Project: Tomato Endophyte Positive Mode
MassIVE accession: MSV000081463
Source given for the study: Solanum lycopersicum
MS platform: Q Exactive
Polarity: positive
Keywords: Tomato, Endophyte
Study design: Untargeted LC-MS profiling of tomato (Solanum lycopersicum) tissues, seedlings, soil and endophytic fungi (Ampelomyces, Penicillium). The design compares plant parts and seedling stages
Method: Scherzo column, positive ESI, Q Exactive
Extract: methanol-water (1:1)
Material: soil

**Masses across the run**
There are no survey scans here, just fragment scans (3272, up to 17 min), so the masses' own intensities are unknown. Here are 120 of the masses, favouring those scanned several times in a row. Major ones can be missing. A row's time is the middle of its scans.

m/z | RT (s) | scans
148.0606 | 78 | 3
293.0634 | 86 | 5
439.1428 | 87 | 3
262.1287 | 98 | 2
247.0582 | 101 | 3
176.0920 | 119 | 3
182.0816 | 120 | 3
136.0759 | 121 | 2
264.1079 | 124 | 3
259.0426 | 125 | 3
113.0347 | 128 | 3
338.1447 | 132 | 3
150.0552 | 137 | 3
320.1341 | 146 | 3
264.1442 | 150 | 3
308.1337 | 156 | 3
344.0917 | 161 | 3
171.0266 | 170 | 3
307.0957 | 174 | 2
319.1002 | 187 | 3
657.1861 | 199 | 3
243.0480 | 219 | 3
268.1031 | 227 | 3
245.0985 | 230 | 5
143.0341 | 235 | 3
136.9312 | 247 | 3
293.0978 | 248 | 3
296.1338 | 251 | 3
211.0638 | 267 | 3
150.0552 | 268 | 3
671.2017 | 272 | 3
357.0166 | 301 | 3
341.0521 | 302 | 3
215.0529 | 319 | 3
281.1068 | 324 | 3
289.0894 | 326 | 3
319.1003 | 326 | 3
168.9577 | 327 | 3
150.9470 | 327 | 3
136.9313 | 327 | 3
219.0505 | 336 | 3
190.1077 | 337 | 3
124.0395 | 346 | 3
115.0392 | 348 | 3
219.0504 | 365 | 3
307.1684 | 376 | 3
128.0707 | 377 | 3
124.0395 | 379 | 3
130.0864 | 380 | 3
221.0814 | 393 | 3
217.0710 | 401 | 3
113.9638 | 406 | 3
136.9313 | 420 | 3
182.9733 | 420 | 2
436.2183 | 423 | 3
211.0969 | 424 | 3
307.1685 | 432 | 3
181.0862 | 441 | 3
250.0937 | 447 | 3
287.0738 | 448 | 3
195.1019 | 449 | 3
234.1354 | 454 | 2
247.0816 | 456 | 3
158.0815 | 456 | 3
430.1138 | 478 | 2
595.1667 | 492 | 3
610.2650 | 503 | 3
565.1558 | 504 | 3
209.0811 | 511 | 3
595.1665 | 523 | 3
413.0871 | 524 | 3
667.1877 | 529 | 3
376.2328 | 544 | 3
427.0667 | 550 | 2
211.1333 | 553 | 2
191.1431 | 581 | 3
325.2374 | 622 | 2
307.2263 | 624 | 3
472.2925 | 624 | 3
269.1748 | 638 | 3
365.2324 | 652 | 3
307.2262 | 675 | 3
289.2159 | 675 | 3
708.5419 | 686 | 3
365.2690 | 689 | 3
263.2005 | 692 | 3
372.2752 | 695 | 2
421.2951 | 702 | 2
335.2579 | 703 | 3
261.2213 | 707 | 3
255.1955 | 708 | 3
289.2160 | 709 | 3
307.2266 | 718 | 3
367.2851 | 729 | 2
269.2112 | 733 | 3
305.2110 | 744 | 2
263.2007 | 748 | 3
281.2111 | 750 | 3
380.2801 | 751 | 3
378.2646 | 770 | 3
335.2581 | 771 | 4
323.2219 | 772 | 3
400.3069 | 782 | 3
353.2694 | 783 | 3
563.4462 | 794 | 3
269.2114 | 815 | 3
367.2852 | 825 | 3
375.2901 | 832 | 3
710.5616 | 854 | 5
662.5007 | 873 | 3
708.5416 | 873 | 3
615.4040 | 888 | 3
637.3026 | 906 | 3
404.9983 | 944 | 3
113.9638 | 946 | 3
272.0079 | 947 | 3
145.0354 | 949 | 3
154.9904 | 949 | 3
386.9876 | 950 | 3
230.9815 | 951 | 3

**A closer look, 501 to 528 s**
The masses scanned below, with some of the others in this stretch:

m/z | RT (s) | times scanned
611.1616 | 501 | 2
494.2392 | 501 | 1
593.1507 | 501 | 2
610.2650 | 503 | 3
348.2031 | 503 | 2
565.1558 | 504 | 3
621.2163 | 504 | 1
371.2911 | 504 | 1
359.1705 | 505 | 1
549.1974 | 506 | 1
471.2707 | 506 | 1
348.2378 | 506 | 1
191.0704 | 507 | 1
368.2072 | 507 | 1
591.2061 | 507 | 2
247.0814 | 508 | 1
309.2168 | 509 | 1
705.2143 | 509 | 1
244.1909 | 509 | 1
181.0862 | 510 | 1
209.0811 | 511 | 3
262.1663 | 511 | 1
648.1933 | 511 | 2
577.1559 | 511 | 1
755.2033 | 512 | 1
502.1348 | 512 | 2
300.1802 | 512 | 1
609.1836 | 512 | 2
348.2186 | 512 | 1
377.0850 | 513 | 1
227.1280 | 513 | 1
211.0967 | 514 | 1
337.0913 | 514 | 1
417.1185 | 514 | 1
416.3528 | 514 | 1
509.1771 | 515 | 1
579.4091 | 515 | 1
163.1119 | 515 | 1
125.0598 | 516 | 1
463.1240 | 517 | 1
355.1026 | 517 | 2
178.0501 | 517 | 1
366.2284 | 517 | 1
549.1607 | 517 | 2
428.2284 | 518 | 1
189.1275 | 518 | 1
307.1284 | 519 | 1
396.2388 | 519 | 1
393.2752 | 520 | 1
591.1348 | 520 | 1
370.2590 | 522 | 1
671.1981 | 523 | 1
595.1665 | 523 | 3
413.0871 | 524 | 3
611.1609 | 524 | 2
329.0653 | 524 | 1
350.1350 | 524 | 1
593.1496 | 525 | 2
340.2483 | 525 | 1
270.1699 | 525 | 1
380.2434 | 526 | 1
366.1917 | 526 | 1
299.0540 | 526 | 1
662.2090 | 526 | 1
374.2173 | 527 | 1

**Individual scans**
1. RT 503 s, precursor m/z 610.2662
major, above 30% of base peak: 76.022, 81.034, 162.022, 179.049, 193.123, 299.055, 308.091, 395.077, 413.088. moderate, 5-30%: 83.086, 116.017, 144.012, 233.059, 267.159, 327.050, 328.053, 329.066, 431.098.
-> Small ions: 83.086 C6H11+, 81.034 C5H5O+. No confident formula. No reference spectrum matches.

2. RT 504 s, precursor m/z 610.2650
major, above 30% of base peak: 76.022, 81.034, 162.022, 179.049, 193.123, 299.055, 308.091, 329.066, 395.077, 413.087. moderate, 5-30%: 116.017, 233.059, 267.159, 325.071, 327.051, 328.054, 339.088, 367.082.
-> Small ions: 81.034 C5H5O+. No confident formula. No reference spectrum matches.

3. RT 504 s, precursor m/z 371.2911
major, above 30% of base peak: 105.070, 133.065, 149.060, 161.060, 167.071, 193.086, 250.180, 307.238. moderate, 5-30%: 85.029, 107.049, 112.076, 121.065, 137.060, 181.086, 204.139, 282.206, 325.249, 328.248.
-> Mass differences fit C2H6O to 325.249. Tentative formulas, best first: C20H39N2O4+, score 0.62. The first would be C20H38N2O4 as [M+H]+. Assuming C20H39N2O4+: fragment formulas: 328.248 C18H34NO4+, 325.249 C18H33N2O3+, 307.238 C18H31N2O2+, 282.206 C16H28NO3+, 204.139 C13H18NO+, 193.086 C11H13O3+, 181.086 C10H13O3+, 167.071 C9H11O3+, 161.060 C10H9O2+, 149.060 C9H9O2+, 137.060 C8H9O2+, 133.065 C9H9O+, 121.065 C8H9O+, 112.076 C6H10NO+, 107.049 C7H7O+, 105.070 C8H9+, 85.029 C4H5O2+. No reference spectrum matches.

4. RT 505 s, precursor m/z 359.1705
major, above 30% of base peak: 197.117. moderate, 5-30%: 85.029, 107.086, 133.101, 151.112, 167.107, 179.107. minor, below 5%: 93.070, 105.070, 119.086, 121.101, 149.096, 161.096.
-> Likely formula C17H26O8 ([M+H]+, ion C17H27O8+).
Peaks:
- 85.029: C4H5O2+
- 107.086: C8H11+
- 151.112: C10H15O+
- 161.096: C11H13O+
- 167.107: C10H15O2+
- 179.107: C11H15O2+
- 197.117: C11H17O3+

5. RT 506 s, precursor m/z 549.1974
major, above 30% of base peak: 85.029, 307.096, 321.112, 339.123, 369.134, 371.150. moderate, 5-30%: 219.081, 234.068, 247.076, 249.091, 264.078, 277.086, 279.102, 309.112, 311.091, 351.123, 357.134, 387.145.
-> The ion is C27H33O12+.
Peaks:
- 85.029: C4H5O2+
- 219.081: C16H11O+
- 234.068: C16H10O2+•
- 247.076: C17H11O2+
- 249.091: C17H13O2+
- 264.078: C17H12O3+•
- 277.086: C18H13O3+
- 279.102: C18H15O3+
- 307.096: C19H15O4+
- 309.112: C19H17O4+
- 311.091: C18H15O5+
- 321.112: C20H17O4+
- 339.123: C20H19O5+
- 351.123: C21H19O5+
- 357.134: C20H21O6+
- 369.134: C21H21O6+
- 371.150: C21H23O6+
- 387.145: C21H23O7+

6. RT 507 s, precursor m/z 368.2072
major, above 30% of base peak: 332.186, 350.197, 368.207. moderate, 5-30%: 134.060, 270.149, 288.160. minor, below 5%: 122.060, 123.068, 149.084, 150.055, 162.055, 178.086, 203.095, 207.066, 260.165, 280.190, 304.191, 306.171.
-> Likely formula C19H29NO6 ([M+H]+, ion C19H30NO6+).
Peaks:
- 134.060: C8H8NO+
- 260.165: C16H22NO2+
- 270.149: C17H20NO2+
- 288.160: C17H22NO3+
- 332.186: C19H26NO4+
- 350.197: C19H28NO5+
- 368.207: C19H30NO6+ (precursor)

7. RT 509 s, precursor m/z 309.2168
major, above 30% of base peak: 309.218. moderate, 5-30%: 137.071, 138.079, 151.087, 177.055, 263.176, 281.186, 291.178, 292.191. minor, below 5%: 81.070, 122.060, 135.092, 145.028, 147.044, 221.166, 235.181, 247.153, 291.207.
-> Formula only (level 4): C17H28N2O3, [M+H]+.
Peaks:
- 81.070: C6H9+
- 122.060: C7H8NO+
- 135.092: C8H11N2+
- 137.071: C7H9N2O+
- 138.079: C7H10N2O+•
- 145.028: C9H5O2+
- 147.044: C9H7O2+
- 151.087: C8H11N2O+
- 221.166: C13H21N2O+
- 235.181: C14H23N2O+
- 263.176: C15H23N2O2+
- 281.186: C15H25N2O3+
- 291.207: C17H27N2O2+
- 292.191: C17H26NO3+
- 309.218: C17H29N2O3+ (precursor)

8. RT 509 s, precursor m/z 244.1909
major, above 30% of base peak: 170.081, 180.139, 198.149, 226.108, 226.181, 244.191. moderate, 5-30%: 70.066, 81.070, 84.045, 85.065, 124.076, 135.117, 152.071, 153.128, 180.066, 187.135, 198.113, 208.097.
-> Likely formula C13H25NO3 ([M+H]+, ion C13H26NO3+).
Peaks:
- 70.066: C4H8N+
- 81.070: C6H9+
- 84.045: C4H6NO+
- 85.065: C5H9O+
- 124.076: C7H10NO+
- 135.117: C10H15+
- 153.128: C10H17O+
- 180.139: C11H18NO+
- 198.149: C11H20NO2+
- 226.181: C13H24NO2+
- 244.191: C13H26NO3+ (precursor)

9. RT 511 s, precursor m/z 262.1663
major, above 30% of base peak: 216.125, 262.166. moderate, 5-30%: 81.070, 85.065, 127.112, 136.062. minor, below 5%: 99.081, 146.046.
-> Mass differences fit C2H6O to 216.125. Tentative formulas, best first: C13H20N5O+, score 0.74. The first would be C13H19N5O as [M+H]+. Assuming C13H20N5O+: fragments: 216.125 C11H14N5+, 136.062 C5H6N5+, 127.112 C8H15O+, 99.081 C6H11O+, 85.065 C5H9O+, 81.070 C6H9+. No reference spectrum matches.

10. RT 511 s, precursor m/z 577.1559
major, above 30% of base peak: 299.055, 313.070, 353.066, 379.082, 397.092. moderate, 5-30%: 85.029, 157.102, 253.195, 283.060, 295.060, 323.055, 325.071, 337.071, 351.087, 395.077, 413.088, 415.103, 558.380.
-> Ion C27H29O14+; neutral C27H28O14, RDBE 14; structure open.
Peaks:
- 85.029: C4H5O2+
- 157.102: C12H13+
- 253.195: C19H25+
- 283.060: C16H11O5+
- 295.060: C17H11O5+
- 299.055: C16H11O6+
- 313.070: C17H13O6+
- 323.055: C18H11O6+
- 325.071: C18H13O6+
- 337.071: C19H13O6+
- 351.087: C20H15O6+
- 353.066: C19H13O7+
- 379.082: C21H15O7+
- 395.077: C21H15O8+
- 397.092: C21H17O8+
- 413.088: C21H17O9+
- 415.103: C21H19O9+

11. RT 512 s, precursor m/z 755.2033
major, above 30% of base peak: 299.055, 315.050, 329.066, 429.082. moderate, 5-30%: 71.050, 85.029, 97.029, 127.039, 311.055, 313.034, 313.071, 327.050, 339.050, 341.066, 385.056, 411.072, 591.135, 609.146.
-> Likely formula C33H38O20 ([M+H]+, ion C33H39O20+).
Peaks:
- 71.050: C4H7O+
- 85.029: C4H5O2+
- 97.029: C5H5O2+
- 127.039: C6H7O3+
- 299.055: C16H11O6+
- 311.055: C17H11O6+
- 313.034: C16H9O7+
- 313.071: C17H13O6+
- 315.050: C16H11O7+
- 327.050: C17H11O7+
- 329.066: C17H13O7+
- 339.050: C18H11O7+
- 341.066: C18H13O7+
- 385.056: C19H13O9+
- 411.072: C21H15O9+
- 429.082: C21H17O10+
- 591.135: C27H27O15+
- 609.146: C27H29O16+

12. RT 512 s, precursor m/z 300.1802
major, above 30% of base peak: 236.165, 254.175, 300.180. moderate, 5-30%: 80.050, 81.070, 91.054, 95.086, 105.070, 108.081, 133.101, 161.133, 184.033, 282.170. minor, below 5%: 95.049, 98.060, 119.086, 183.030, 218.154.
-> The ion is C15H26NO5+.
Peaks:
- 80.050: C5H6N+
- 81.070: C6H9+
- 91.054: C7H7+
- 95.049: C6H7O+
- 95.086: C7H11+
- 98.060: C5H8NO+
- 105.070: C8H9+
- 108.081: C7H10N+
- 119.086: C9H11+
- 161.133: C12H17+
- 218.154: C14H20NO+
- 236.165: C14H22NO2+
- 254.175: C14H24NO3+
- 282.170: C15H24NO4+
- 300.180: C15H26NO5+ (precursor)

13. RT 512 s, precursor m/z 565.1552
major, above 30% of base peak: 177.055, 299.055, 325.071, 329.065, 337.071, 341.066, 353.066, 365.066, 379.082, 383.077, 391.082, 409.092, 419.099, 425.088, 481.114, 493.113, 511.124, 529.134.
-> Likely formula C26H28O14 ([M+H]+, ion C26H29O14+).
Peaks:
- 177.055: C10H9O3+
- 299.055: C16H11O6+
- 325.071: C18H13O6+
- 329.065: C17H13O7+
- 337.071: C19H13O6+
- 341.066: C18H13O7+
- 353.066: C19H13O7+
- 383.077: C20H15O8+
- 419.099: C20H19O10+
- 481.114: C25H21O10+
- 493.113: C26H21O10+
- 511.124: C26H23O11+
- 529.134: C26H25O12+

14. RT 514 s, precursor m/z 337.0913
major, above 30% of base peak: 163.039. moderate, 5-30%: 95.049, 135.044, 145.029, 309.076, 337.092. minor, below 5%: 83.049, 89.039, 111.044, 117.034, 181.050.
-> Likely formula C16H16O8 ([M+H]+, ion C16H17O8+).
Candidates for C16H16O8 [M+H]+, with the chance of each:
- Dactylifric acid, O=C(C=Cc1ccc(O)c(O)c1)OC1C=C(C(=O)O)CC(O)C1O 14%
- 3-Caffeoylquinic acid lactone, O=C(C=Cc1ccc(O)c(O)c1)OC1CC2(O)CC(OC2=O)C1O 9%
- 4-o-caffeoylshikimic acid, O=C(C=Cc1ccc(O)c(O)c1)OC1C(O)C=C(C(=O)O)CC1O 7%
- O=C(C=Cc1ccc(O)c(O)c1)OC12CC(O)C(O)C(C1)OC2=O 5%
- other 65%
Peaks:
- 95.049: C6H7O+
- 135.044: C8H7O2+
- 145.029: C9H5O2+
- 163.039: C9H7O3+
- 337.092: C16H17O8+ (precursor)

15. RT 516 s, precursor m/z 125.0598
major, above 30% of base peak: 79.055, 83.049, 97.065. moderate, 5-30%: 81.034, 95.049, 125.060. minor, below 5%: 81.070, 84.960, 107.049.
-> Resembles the [M+H]+ spectrum of Benzyl alcohol (OCc1ccccc1, m/z 109.0648); the precursor differs by +O. (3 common, 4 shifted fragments) That gives C7H8O2 ([M+H]+). Suggests an extra oxygen (hydroxylated or oxidized form).
Peaks:
- 79.055: C6H7+
- 81.034: C5H5O+
- 81.070: C6H9+
- 83.049: C5H7O+
- 95.049: C6H7O+
- 97.065: C6H9O+
- 107.049: C7H7O+
- 125.060: C7H9O2+ (precursor)

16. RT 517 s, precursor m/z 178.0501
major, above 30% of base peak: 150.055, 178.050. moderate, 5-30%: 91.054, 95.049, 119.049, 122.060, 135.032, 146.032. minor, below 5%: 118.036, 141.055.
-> Likely formula C9H7NO3 ([M+H]+, ion C9H8NO3+).
Candidates for C9H7NO3 [M+H]+, with the chance of each:
- 5-Methoxyisatin, COc1ccc2c(c1)C(=O)C(=O)N2 18%
- other 82%
Peaks:
- 91.054: C7H7+
- 95.049: C6H7O+
- 119.049: C8H7O+
- 122.060: C7H8NO+
- 135.032: C7H5NO2+•
- 150.055: C8H8NO2+
- 178.050: C9H8NO3+ (precursor)

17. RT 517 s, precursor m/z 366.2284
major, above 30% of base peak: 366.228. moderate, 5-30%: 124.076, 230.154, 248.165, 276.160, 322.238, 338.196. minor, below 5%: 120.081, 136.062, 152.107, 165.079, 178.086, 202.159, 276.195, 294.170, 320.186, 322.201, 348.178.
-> Mass differences fit C2H4 to 338.196, CO2 to 322.238. Tentative formulas, best first: C20H32NO5+, score 0.86. Assuming C20H32NO5+: assigned product ions: 338.196 C18H28NO5+, 322.238 C19H32NO3+, 322.201 C18H28NO4+, 320.186 C18H26NO4+, 294.170 C16H24NO4+, 276.195 C17H26NO2+, 276.160 C16H22NO3+, 248.165 C15H22NO2+, 230.154 C15H20NO+, 202.159 C14H20N+, 178.086 C10H12NO2+, 152.107 C9H14NO+. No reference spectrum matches.

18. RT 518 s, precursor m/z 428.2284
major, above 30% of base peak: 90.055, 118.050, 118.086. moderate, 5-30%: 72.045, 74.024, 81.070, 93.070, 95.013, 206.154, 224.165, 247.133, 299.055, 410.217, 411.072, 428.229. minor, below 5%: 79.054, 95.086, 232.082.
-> Best ion formula, uncertain: C21H34NO8+.
Peaks:
- 72.045: C3H6NO+
- 74.024: C2H4NO2+
- 79.054: C6H7+
- 81.070: C6H9+
- 90.055: C3H8NO2+
- 93.070: C7H9+
- 95.013: C5H3O2+
- 95.086: C7H11+
- 118.050: C4H8NO3+
- 118.086: C5H12NO2+
- 206.154: C13H20NO+
- 224.165: C13H22NO2+
- 247.133: C15H19O3+
- 410.217: C21H32NO7+
- 428.229: C21H34NO8+ (precursor)

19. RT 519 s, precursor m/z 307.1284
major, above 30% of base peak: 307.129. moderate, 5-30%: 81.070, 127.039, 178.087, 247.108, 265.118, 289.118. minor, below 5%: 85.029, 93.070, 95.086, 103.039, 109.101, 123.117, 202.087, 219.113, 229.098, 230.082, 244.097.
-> The ion is C15H19N2O5+.
Peaks:
- 81.070: C6H9+
- 85.029: C4H5O2+
- 93.070: C7H9+
- 95.086: C7H11+
- 103.039: C4H7O3+
- 109.101: C8H13+
- 123.117: C9H15+
- 127.039: C6H7O3+
- 178.087: C10H12NO2+
- 202.087: C12H12NO2+
- 219.113: C12H15N2O2+
- 229.098: C13H13N2O2+
- 230.082: C13H12NO3+
- 244.097: C14H14NO3+
- 247.108: C13H15N2O3+
- 265.118: C13H17N2O4+
- 289.118: C15H17N2O4+
- 307.129: C15H19N2O5+ (precursor)

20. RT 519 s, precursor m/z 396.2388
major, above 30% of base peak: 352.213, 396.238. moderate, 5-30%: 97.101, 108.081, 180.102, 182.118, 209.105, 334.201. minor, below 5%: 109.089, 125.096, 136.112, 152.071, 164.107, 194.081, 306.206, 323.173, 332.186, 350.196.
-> Best ion formula, uncertain: C21H34NO6+.
Peaks:
- 97.101: C7H13+
- 108.081: C7H10N+
- 125.096: C8H13O+
- 136.112: C9H14N+
- 164.107: C10H14NO+
- 180.102: C10H14NO2+
- 182.118: C10H16NO2+
- 209.105: C11H15NO3+•
- 306.206: C18H28NO3+
- 334.201: C19H28NO4+
- 350.196: C19H28NO5+
- 352.213: C19H30NO5+
- 396.238: C21H34NO6+ (precursor)

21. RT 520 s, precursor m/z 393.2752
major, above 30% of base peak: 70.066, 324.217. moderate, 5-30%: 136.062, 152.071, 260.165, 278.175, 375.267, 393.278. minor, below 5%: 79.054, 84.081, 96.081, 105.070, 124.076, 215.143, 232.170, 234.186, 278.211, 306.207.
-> Likely formula C22H36N2O4 ([M+H]+, ion C22H37N2O4+).
Peaks:
- 70.066: C4H8N+
- 152.071: C8H10NO2+
- 232.170: C15H22NO+
- 260.165: C16H22NO2+
- 278.175: C16H24NO3+
- 306.207: C18H28NO3+
- 324.217: C18H30NO4+
- 393.278: C22H37N2O4+ (precursor)

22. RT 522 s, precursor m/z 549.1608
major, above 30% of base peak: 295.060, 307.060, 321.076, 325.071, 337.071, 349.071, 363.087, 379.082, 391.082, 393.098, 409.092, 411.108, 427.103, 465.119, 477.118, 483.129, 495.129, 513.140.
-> Likely formula C26H28O13 ([M+H]+, ion C26H29O13+).
Peaks:
- 295.060: C17H11O5+
- 307.060: C18H11O5+
- 321.076: C19H13O5+
- 325.071: C18H13O6+
- 337.071: C19H13O6+
- 411.108: C22H19O8+
- 427.103: C22H19O9+
- 465.119: C25H21O9+
- 477.118: C26H21O9+
- 483.129: C25H23O10+
- 495.129: C26H23O10+
- 513.140: C26H25O11+

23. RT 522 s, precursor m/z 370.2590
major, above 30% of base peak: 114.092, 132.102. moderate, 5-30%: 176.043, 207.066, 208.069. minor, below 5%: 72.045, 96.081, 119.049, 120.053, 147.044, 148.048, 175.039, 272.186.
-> Best ion formula, uncertain: C20H36NO5+.
Peaks:
- 114.092: C6H12NO+
- 132.102: C6H14NO2+
- 175.039: C10H7O3+

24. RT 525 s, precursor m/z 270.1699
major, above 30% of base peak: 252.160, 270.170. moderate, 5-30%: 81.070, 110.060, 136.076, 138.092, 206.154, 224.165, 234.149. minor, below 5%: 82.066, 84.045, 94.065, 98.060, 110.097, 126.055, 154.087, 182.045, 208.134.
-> The ion is C14H24NO4+.
Candidates for C14H23NO4 [M+H]+, with the chance of each:
- O=C(O)CCCCCCCC(=O)C=CC=NCCO 10%
- other 90%
Peaks:
- 81.070: C6H9+
- 94.065: C6H8N+
- 110.060: C6H8NO+
- 136.076: C8H10NO+
- 138.092: C8H12NO+
- 206.154: C13H20NO+
- 224.165: C13H22NO2+
- 234.149: C14H20NO2+
- 252.160: C14H22NO3+
- 270.170: C14H24NO4+ (precursor)

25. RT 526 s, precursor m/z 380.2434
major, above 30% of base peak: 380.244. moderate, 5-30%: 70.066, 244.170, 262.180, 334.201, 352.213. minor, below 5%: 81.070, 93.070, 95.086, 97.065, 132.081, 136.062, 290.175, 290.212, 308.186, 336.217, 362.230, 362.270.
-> The ion is C21H34NO5+.
Peaks:
- 70.066: C4H8N+
- 81.070: C6H9+
- 93.070: C7H9+
- 95.086: C7H11+
- 97.065: C6H9O+
- 132.081: C9H10N+
- 244.170: C16H22NO+
- 262.180: C16H24NO2+
- 290.175: C17H24NO3+
- 290.212: C18H28NO2+
- 308.186: C17H26NO4+
- 334.201: C19H28NO4+
- 336.217: C19H30NO4+
- 352.213: C19H30NO5+
- 380.244: C21H34NO5+ (precursor)

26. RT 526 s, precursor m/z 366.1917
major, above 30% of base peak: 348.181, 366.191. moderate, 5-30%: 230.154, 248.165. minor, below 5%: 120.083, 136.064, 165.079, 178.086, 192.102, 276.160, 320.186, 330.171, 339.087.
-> The ion is C19H28NO6+.
Peaks:
- 230.154: C15H20NO+
- 248.165: C15H22NO2+
- 276.160: C16H22NO3+
- 320.186: C18H26NO4+
- 330.171: C19H24NO4+
- 348.181: C19H26NO5+
- 366.191: C19H28NO6+ (precursor)

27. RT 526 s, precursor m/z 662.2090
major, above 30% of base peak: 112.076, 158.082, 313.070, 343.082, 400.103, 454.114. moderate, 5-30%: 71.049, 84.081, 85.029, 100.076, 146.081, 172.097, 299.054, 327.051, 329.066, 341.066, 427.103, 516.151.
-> Tentative formulas, best first: C31H36NO15+, score 0.80. Assuming C31H36NO15+: assigned ions: 516.151 C25H26NO11+, 454.114 C23H20NO9+, 427.103 C22H19O9+, 400.103 C20H18NO8+, 343.082 C18H15O7+, 341.066 C18H13O7+, 329.066 C17H13O7+, 327.051 C17H11O7+, 313.070 C17H13O6+, 299.054 C16H11O6+, 172.097 C8H14NO3+, 158.082 C7H12NO3+, 85.029 C4H5O2+, 71.049 C4H7O+. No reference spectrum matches.

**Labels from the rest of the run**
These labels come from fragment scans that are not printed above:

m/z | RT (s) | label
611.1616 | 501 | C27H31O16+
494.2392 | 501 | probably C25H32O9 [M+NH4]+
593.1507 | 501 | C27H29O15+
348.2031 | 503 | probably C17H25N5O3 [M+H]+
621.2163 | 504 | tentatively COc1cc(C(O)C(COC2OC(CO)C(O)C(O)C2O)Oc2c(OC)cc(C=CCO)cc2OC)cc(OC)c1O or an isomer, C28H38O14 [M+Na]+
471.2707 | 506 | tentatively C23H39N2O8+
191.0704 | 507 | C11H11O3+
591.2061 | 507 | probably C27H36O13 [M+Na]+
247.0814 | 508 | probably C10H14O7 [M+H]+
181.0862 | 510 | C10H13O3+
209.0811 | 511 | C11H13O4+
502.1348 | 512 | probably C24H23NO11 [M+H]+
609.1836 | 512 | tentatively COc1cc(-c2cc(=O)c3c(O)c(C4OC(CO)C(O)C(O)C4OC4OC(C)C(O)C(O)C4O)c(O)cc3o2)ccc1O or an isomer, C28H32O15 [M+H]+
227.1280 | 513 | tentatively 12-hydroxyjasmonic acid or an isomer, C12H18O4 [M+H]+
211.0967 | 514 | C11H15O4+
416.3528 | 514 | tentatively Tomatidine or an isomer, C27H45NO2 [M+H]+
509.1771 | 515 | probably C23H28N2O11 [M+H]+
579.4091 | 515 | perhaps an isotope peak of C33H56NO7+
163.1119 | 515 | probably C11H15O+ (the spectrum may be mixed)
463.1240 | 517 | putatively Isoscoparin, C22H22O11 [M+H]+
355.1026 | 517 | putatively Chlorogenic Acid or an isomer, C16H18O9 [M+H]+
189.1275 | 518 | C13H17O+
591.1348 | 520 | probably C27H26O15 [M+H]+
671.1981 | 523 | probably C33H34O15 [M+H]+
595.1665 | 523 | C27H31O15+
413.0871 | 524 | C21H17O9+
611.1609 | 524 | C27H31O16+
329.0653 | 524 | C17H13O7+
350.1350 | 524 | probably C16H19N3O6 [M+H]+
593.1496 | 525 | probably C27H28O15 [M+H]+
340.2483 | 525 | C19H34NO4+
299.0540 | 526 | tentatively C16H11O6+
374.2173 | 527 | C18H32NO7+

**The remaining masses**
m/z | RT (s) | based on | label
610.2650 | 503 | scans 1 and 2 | unknown
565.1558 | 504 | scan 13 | probably C26H28O14 [M+H]+
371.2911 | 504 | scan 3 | unknown
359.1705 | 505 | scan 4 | probably C17H26O8 [M+H]+
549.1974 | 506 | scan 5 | C27H33O12+
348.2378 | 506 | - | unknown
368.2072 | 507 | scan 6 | probably C19H29NO6 [M+H]+
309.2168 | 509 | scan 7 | probably C17H28N2O3 [M+H]+
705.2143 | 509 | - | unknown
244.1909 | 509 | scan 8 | probably C13H25NO3 [M+H]+
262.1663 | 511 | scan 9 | unknown
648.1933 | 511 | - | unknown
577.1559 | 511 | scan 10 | C27H29O14+
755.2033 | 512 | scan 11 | probably C33H38O20 [M+H]+
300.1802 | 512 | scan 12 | C15H26NO5+
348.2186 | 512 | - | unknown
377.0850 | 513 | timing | probably [M+Na]+ of the molecule that gives 355.1026 (putatively Chlorogenic Acid or an isomer)
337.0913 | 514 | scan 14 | probably C16H16O8 [M+H]+
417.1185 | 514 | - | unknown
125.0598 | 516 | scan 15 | probably C7H8O2 [M+H]+
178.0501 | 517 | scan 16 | probably C9H7NO3 [M+H]+
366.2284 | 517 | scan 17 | unknown
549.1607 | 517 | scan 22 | probably C26H28O13 [M+H]+
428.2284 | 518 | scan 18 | tentatively C21H34NO8+
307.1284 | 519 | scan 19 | C15H19N2O5+
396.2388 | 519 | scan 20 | tentatively C21H34NO6+
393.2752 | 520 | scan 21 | probably C22H36N2O4 [M+H]+
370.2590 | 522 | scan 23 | tentatively C20H36NO5+
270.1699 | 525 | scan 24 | C14H24NO4+
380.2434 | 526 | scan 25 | C21H34NO5+
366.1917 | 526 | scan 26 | C19H28NO6+
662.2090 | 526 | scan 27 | unknown

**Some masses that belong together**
- At 517 s, 2 masses probably come from one molecule, putatively Chlorogenic Acid or an isomer (C16H18O9): 355.1026 [M+H]+ and 377.0850 [M+Na]+.